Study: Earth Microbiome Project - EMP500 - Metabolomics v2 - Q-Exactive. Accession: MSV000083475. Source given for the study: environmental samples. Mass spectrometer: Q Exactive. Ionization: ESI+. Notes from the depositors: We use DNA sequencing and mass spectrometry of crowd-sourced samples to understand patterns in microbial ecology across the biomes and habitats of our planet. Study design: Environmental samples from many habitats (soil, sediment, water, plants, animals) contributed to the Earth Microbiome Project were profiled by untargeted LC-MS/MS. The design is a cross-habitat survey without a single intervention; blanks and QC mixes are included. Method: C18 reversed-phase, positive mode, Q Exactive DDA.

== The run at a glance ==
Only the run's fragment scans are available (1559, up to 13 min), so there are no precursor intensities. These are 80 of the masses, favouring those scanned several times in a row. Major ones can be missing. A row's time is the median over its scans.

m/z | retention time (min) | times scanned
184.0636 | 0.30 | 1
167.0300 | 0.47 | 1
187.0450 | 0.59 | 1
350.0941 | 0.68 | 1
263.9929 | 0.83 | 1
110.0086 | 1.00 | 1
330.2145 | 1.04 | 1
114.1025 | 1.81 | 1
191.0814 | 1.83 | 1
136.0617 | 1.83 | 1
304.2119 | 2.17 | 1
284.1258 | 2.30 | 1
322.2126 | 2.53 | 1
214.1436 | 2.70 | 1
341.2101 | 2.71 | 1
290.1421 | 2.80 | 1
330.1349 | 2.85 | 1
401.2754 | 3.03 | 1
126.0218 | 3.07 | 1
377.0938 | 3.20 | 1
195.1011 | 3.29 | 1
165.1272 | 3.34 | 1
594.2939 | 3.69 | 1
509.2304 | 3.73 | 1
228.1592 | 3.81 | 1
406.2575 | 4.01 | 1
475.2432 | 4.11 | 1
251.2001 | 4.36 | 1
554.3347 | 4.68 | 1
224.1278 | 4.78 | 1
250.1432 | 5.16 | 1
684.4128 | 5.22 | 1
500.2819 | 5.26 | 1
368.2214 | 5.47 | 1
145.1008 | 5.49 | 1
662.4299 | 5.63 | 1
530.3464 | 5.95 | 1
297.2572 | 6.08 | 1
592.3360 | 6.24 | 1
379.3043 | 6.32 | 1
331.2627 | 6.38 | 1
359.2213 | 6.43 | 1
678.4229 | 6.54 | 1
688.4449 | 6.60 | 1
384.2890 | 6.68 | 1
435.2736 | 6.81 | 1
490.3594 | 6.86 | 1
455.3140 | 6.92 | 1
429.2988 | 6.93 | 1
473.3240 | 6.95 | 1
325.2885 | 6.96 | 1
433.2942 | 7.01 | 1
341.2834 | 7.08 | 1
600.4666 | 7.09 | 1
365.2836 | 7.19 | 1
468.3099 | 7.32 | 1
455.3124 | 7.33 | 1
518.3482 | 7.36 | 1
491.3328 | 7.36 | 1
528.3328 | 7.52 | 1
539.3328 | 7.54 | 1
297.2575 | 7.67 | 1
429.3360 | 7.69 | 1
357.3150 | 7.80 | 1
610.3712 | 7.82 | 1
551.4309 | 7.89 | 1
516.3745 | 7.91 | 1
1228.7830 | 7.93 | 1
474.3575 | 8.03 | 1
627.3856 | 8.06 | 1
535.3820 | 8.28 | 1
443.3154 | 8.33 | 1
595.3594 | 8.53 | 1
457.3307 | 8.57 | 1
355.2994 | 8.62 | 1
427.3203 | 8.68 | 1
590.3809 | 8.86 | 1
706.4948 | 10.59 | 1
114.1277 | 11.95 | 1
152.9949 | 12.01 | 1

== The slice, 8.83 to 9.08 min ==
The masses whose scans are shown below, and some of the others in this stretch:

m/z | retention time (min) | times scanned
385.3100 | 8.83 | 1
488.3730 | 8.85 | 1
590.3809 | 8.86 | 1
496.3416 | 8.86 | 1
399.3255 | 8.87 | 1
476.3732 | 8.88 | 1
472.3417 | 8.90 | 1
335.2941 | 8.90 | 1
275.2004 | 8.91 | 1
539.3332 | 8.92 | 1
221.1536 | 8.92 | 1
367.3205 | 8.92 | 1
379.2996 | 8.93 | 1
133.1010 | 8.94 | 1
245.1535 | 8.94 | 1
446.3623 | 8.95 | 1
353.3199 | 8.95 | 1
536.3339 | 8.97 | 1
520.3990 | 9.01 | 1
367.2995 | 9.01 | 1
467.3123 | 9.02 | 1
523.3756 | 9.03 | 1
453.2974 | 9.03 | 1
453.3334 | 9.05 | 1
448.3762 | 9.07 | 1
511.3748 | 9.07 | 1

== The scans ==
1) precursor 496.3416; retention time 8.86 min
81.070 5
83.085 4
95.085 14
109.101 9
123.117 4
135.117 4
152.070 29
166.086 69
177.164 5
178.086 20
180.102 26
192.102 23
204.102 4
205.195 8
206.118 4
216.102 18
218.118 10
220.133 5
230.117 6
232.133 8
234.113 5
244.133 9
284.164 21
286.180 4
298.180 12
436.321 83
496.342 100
The ion is C31H46NO4+. Confidence 0.99.
Annotated peaks:
- 81.070 C6H9+
- 83.085 C6H11+
- 95.085 C7H11+
- 109.101 C8H13+
- 152.070 C8H10NO2+
- 166.086 C9H12NO2+
- 177.164 C13H21+
- 178.086 C10H12NO2+
- 180.102 C10H14NO2+
- 192.102 C11H14NO2+
- 204.102 C12H14NO2+
- 205.195 C15H25+
- 206.118 C12H16NO2+
- 216.102 C13H14NO2+
- 218.118 C13H16NO2+
- 220.133 C13H18NO2+
- 230.117 C14H16NO2+
- 232.133 C14H18NO2+
- 234.113 C13H16NO3+
- 244.133 C15H18NO2+
- 284.164 C18H22NO2+
- 286.180 C18H24NO2+
- 298.180 C19H24NO2+
- 436.321 C29H42NO2+ (loss of C2H4O2)
- 496.342 C31H46NO4+ (precursor)

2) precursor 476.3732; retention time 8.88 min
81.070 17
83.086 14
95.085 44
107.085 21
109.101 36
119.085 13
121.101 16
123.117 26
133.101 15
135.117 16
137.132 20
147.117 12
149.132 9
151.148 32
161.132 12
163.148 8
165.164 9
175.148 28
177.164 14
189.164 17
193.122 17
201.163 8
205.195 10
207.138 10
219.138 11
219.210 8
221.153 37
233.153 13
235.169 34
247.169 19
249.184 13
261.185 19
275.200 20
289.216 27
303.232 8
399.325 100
The ion is C29H50NO4+. Confidence 0.99.
Annotated peaks:
- 81.070 C6H9+
- 83.086 C6H11+
- 95.085 C7H11+
- 107.085 C8H11+
- 109.101 C8H13+
- 119.085 C9H11+
- 137.132 C10H17+
- 147.117 C11H15+
- 149.132 C11H17+
- 151.148 C11H19+
- 161.132 C12H17+
- 163.148 C12H19+
- 165.164 C12H21+
- 175.148 C13H19+
- 177.164 C13H21+
- 189.164 C14H21+
- 193.122 C12H17O2+
- 201.163 C15H21+
- 205.195 C15H25+
- 207.138 C13H19O2+
- 219.138 C14H19O2+
- 219.210 C16H27+
- 221.153 C14H21O2+
- 233.153 C15H21O2+
- 235.169 C15H23O2+
- 247.169 C16H23O2+
- 249.184 C16H25O2+
- 261.185 C17H25O2+
- 275.200 C18H27O2+
- 289.216 C19H29O2+
- 303.232 C20H31O2+
- 399.325 C27H43O2+ (loss of C2H7NO2)

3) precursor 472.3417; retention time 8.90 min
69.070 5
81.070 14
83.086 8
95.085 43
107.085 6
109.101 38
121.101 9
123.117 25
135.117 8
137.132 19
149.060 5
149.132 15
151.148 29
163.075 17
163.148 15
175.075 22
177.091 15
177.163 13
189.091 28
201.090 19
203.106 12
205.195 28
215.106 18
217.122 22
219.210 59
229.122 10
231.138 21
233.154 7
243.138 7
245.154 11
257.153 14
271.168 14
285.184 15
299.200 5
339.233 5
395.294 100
The ion is C29H46NO4+. Confidence 1.00.
Annotated peaks:
- 69.070 C5H9+
- 81.070 C6H9+
- 83.086 C6H11+
- 95.085 C7H11+
- 107.085 C8H11+
- 109.101 C8H13+
- 137.132 C10H17+
- 149.060 C9H9O2+
- 149.132 C11H17+
- 151.148 C11H19+
- 163.075 C10H11O2+
- 163.148 C12H19+
- 175.075 C11H11O2+
- 177.091 C11H13O2+
- 177.163 C13H21+
- 189.091 C12H13O2+
- 201.090 C13H13O2+
- 203.106 C13H15O2+
- 205.195 C15H25+
- 215.106 C14H15O2+
- 217.122 C14H17O2+
- 219.210 C16H27+
- 229.122 C15H17O2+
- 231.138 C15H19O2+
- 233.154 C15H21O2+
- 243.138 C16H19O2+
- 245.154 C16H21O2+
- 257.153 C17H21O2+
- 285.184 C19H25O2+
- 299.200 C20H27O2+
- 395.294 C27H39O2+ (loss of C2H7NO2)

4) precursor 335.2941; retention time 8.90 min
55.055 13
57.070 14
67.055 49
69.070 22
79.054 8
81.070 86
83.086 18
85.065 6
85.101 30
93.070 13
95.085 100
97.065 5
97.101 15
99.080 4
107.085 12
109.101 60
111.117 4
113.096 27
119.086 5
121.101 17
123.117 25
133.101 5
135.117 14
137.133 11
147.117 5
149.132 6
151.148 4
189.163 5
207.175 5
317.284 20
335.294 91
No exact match. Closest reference: FA 20:2;O ([M+H-H2O]+ 307.2632), shifted by +28.0313 (+C2H4). That gives C22H39O2+. Most simply C2H4 more (chain two carbons longer, or two methyls), position undetermined. The scaffold is a hypothesis.
Annotated peaks:
- 55.055 C4H7+
- 57.070 C4H9+
- 67.055 C5H7+
- 69.070 C5H9+
- 79.054 C6H7+
- 81.070 C6H9+
- 83.086 C6H11+
- 85.065 C5H9O+
- 85.101 C6H13+
- 93.070 C7H9+
- 95.085 C7H11+
- 97.065 C6H9O+
- 97.101 C7H13+
- 99.080 C6H11O+
- 107.085 C8H11+
- 109.101 C8H13+
- 111.117 C8H15+
- 113.096 C7H13O+
- 119.086 C9H11+
- 137.133 C10H17+
- 147.117 C11H15+
- 149.132 C11H17+
- 151.148 C11H19+
- 189.163 C14H21+
- 207.175 C14H23O+
- 317.284 C22H37O+ (loss of H2O)
- 335.294 C22H39O2+ (precursor)

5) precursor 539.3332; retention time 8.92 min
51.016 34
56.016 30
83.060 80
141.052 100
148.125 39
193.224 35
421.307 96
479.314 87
Ion formula probably C31H48NaO6+. Confidence 0.74.
Annotated peaks:
- 141.052 C5H10NaO3+
- 148.125 C11H16+•
- 421.307 C27H42NaO2+

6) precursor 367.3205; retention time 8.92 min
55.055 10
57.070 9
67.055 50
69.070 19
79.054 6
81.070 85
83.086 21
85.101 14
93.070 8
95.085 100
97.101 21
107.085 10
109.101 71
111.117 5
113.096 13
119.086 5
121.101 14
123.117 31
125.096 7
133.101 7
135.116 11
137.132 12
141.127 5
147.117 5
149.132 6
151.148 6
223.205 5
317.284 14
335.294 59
The ion is C23H43O3+. Confidence 0.97.
Annotated peaks:
- 55.055 C4H7+
- 57.070 C4H9+
- 67.055 C5H7+
- 69.070 C5H9+
- 79.054 C6H7+
- 81.070 C6H9+
- 83.086 C6H11+
- 85.101 C6H13+
- 93.070 C7H9+
- 95.085 C7H11+
- 97.101 C7H13+
- 107.085 C8H11+
- 109.101 C8H13+
- 111.117 C8H15+
- 113.096 C7H13O+
- 119.086 C9H11+
- 125.096 C8H13O+
- 137.132 C10H17+
- 141.127 C9H17O+
- 147.117 C11H15+
- 149.132 C11H17+
- 151.148 C11H19+
- 223.205 C15H27O+
- 317.284 C22H37O+
- 335.294 C22H39O2+ (loss of CH4O)

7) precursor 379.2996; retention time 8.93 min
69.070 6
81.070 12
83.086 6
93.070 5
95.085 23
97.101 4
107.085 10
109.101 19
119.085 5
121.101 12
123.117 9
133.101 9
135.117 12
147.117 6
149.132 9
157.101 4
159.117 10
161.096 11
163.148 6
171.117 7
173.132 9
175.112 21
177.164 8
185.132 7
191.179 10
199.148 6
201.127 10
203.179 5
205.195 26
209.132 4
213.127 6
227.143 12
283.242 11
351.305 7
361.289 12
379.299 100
The ion is C27H39O+. Another ion of the same compound would help confirm this. Confidence 0.95.
Annotated peaks:
- 69.070 C5H9+
- 81.070 C6H9+
- 83.086 C6H11+
- 93.070 C7H9+
- 95.085 C7H11+
- 97.101 C7H13+
- 107.085 C8H11+
- 109.101 C8H13+
- 119.085 C9H11+
- 147.117 C11H15+
- 149.132 C11H17+
- 157.101 C12H13+
- 159.117 C12H15+
- 161.096 C11H13O+
- 163.148 C12H19+
- 171.117 C13H15+
- 173.132 C13H17+
- 175.112 C12H15O+
- 177.164 C13H21+
- 185.132 C14H17+
- 191.179 C14H23+
- 199.148 C15H19+
- 201.127 C14H17O+
- 203.179 C15H23+
- 205.195 C15H25+
- 209.132 C16H17+
- 213.127 C15H17O+
- 227.143 C16H19O+
- 283.242 C21H31+ (loss of C6H8O)
- 351.305 C26H39+ (loss of CO)
- 361.289 C27H37+ (loss of H2O)
- 379.299 C27H39O+ (precursor)

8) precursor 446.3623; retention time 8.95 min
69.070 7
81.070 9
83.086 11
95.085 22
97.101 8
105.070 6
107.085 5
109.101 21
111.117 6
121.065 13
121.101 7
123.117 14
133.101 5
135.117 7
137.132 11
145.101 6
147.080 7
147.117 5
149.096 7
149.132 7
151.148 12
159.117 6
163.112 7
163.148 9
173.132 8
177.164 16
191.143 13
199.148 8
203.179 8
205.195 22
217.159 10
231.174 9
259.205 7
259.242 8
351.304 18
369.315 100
C28H48NO3+; most likely C28H44O3 as [M+NH4]+. No structure assigned. Confidence 0.96.
Candidates for C28H44O3 [M+NH4]+, with the chance of each:
- CCC1(C)CCCC2(C)C1CCC1(C)C3CC=C(C(C)=O)CC3(C)C(OC(C)=O)CC21 (19%)
- none of these (81%)
Annotated peaks:
- 69.070 C5H9+
- 81.070 C6H9+
- 83.086 C6H11+
- 95.085 C7H11+
- 97.101 C7H13+
- 105.070 C8H9+
- 107.085 C8H11+
- 109.101 C8H13+
- 111.117 C8H15+
- 121.065 C8H9O+
- 137.132 C10H17+
- 145.101 C11H13+
- 147.080 C10H11O+
- 147.117 C11H15+
- 149.096 C10H13O+
- 149.132 C11H17+
- 151.148 C11H19+
- 159.117 C12H15+
- 163.112 C11H15O+
- 163.148 C12H19+
- 173.132 C13H17+
- 177.164 C13H21+
- 191.143 C13H19O+
- 199.148 C15H19+
- 203.179 C15H23+
- 205.195 C15H25+
- 217.159 C15H21O+
- 231.174 C16H23O+
- 259.205 C18H27O+
- 259.242 C19H31+
- 351.304 C26H39+
- 369.315 C26H41O+ (loss of C2H7NO2)

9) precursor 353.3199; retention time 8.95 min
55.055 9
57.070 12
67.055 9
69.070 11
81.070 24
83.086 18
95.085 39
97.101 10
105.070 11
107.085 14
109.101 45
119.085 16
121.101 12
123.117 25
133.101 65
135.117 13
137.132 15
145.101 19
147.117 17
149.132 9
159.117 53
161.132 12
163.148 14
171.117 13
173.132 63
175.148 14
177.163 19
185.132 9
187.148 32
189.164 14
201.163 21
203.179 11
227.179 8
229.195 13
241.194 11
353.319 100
The ion is C26H41+. Confidence 0.93. Class: Steroids and steroid derivatives.
Annotated peaks:
- 55.055 C4H7+
- 57.070 C4H9+
- 67.055 C5H7+
- 69.070 C5H9+
- 81.070 C6H9+
- 83.086 C6H11+
- 95.085 C7H11+
- 97.101 C7H13+
- 105.070 C8H9+
- 107.085 C8H11+
- 109.101 C8H13+
- 119.085 C9H11+
- 137.132 C10H17+
- 145.101 C11H13+
- 147.117 C11H15+
- 149.132 C11H17+
- 159.117 C12H15+
- 161.132 C12H17+
- 163.148 C12H19+
- 171.117 C13H15+
- 173.132 C13H17+
- 175.148 C13H19+
- 177.163 C13H21+
- 185.132 C14H17+
- 187.148 C14H19+
- 189.164 C14H21+
- 201.163 C15H21+
- 203.179 C15H23+
- 227.179 C17H23+
- 229.195 C17H25+
- 241.194 C18H25+
- 353.319 C26H41+ (precursor)

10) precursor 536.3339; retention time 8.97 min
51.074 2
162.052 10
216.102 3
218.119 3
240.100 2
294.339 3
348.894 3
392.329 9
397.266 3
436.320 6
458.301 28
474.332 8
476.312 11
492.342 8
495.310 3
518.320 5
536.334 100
Ion formula probably C31H47NNaO5+. Confidence 0.69.
Candidates for C31H47NO5 [M+Na]+, with the chance of each:
- CC(=O)OC1CC2(C)C(CC(N)C3C4(C)CCC(O)C(C)C4CCC32C)C1=C(C=CC=C(C)C)C(=O)O (18%)
- CC(=O)OC1CC2(C)C(C1=C(C=CC=C(C)C)C(=O)O)C(N)CC1C3(C)CCC(O)C(C)C3CCC12C (14%)
- CC(=O)OC1CCC2(C)C(CCC3(C)C2CCC2C4C5(CCC4(C(C)=NO)OC5=O)CCC23C)C1(C)C (4%)
- Daphnezomine D, CC(=O)OC1CCC2(C)OC(O)C1(C)C2CCC12C3=[N+]([O-])C4C(CCC45CCCC51)C2CCC3C(C)C (3%)
- none of these (61%)
Annotated peaks:
- 162.052 C7H9NNaO2+
- 216.102 C13H14NO2+
- 240.100 C13H15NNaO2+
- 436.320 C29H42NO2+
- 458.301 C29H41NNaO2+ (loss of C2H6O3)
- 474.332 C30H45NNaO2+ (loss of CH2O3)
- 476.312 C29H43NNaO3+ (loss of C2H4O2)
- 495.310 C31H43O5+
- 536.334 C31H47NNaO5+ (precursor)

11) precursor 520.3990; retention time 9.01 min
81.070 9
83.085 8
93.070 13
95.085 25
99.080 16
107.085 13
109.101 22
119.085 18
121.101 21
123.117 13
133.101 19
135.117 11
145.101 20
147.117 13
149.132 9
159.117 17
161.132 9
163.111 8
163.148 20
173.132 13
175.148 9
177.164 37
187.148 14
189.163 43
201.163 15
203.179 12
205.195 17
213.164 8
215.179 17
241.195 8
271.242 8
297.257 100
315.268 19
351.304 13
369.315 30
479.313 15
C31H54NO5+; most likely C31H50O5 as [M+NH4]+. No structure assigned. Confidence 0.80.
Annotated peaks:
- 81.070 C6H9+
- 83.085 C6H11+
- 93.070 C7H9+
- 95.085 C7H11+
- 99.080 C6H11O+
- 107.085 C8H11+
- 109.101 C8H13+
- 119.085 C9H11+
- 145.101 C11H13+
- 147.117 C11H15+
- 149.132 C11H17+
- 159.117 C12H15+
- 161.132 C12H17+
- 163.111 C11H15O+
- 163.148 C12H19+
- 173.132 C13H17+
- 175.148 C13H19+
- 177.164 C13H21+
- 187.148 C14H19+
- 189.163 C14H21+
- 201.163 C15H21+
- 203.179 C15H23+
- 205.195 C15H25+
- 213.164 C16H21+
- 215.179 C16H23+
- 241.195 C18H25+
- 271.242 C20H31+
- 297.257 C22H33+
- 315.268 C22H35O+
- 369.315 C26H41O+

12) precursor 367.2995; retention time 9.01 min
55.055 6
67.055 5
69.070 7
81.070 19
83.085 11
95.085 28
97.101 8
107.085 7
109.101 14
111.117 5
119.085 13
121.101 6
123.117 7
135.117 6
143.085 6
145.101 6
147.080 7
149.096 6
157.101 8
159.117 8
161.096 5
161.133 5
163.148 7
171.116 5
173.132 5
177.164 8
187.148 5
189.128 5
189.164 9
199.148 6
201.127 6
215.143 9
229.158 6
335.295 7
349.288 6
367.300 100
The ion is C26H39O+. Confidence 0.92.
Annotated peaks:
- 55.055 C4H7+
- 67.055 C5H7+
- 69.070 C5H9+
- 81.070 C6H9+
- 83.085 C6H11+
- 95.085 C7H11+
- 97.101 C7H13+
- 107.085 C8H11+
- 109.101 C8H13+
- 111.117 C8H15+
- 119.085 C9H11+
- 143.085 C11H11+
- 145.101 C11H13+
- 147.080 C10H11O+
- 149.096 C10H13O+
- 157.101 C12H13+
- 159.117 C12H15+
- 161.096 C11H13O+
- 161.133 C12H17+
- 163.148 C12H19+
- 171.116 C13H15+
- 173.132 C13H17+
- 177.164 C13H21+
- 187.148 C14H19+
- 189.164 C14H21+
- 199.148 C15H19+
- 201.127 C14H17O+
- 215.143 C15H19O+
- 229.158 C16H21O+
- 349.288 C26H37+ (loss of H2O)
- 367.300 C26H39O+ (precursor)

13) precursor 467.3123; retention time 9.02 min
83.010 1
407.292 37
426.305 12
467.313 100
Ion formula probably C28H44NaO4+. Confidence 0.87.
Candidates for C28H44O4 [M+Na]+, with the chance of each:
- 16beta-Acetoxy-20,24-dimethyl-12,24-dioxo-25-norscalarane, CCC1(C)CCCC2(C)C1CCC1(C)C3CC(OC(C)=O)C(C(C)=O)CC3(C)C(=O)CC21 (20%)
- CC(=O)CCC1OC2CC3C4CCC5CC(OC(C)=O)CCC5(C)C4CCC3(C)C2C1C (3%)
- none of these (77%)
Annotated peaks:
- 83.010 C2H4NaO2+
- 407.292 C26H40NaO2+ (loss of C2H4O2)
- 467.313 C28H44NaO4+ (precursor)

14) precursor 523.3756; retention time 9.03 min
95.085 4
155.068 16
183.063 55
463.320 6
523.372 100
Ion formula probably C32H52NaO4+. Confidence 0.54.
Annotated peaks:
- 95.085 C7H11+
- 155.068 C6H12NaO3+
- 183.063 C7H12NaO4+
- 523.372 C32H52NaO4+ (precursor)

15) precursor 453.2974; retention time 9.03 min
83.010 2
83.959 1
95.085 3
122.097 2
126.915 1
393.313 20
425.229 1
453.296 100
Low-mass fragments fit 122.097 C8H12N+, 95.085 C7H11+. Tentative formulas, best first: C27H42NaO4+ 0.08. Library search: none.

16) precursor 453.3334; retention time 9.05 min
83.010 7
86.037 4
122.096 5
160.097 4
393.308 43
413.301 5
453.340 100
Ion formula probably C28H46NaO3+. Another ion of the same compound would help confirm this.

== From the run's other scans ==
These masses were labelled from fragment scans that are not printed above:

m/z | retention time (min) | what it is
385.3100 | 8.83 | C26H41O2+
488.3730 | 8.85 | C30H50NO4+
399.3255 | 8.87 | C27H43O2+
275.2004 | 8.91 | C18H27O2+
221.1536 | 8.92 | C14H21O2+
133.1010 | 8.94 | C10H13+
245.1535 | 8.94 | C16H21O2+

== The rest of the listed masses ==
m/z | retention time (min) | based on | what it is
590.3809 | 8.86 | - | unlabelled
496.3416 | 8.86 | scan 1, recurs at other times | C31H46NO4+ (perhaps background, or a peak's tail)
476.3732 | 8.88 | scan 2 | C29H50NO4+
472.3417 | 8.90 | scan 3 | C29H46NO4+
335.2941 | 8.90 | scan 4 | C22H39O2+
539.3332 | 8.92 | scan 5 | tentatively C31H48NaO6+
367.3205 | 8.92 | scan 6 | C23H43O3+
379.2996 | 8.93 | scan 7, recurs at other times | probably C27H39O+ (perhaps background, or a peak's tail)
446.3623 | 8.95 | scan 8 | probably C28H44O3 [M+NH4]+
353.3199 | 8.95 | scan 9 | C26H41+
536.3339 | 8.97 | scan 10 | tentatively C31H47NNaO5+
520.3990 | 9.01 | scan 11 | probably C31H50O5 [M+NH4]+
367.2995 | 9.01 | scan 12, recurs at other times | C26H39O+ (perhaps background, or a peak's tail)
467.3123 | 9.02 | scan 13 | tentatively C28H44NaO4+
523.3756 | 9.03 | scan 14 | tentatively C32H52NaO4+
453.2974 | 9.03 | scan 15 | unlabelled
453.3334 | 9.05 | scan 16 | tentatively C28H46NaO3+
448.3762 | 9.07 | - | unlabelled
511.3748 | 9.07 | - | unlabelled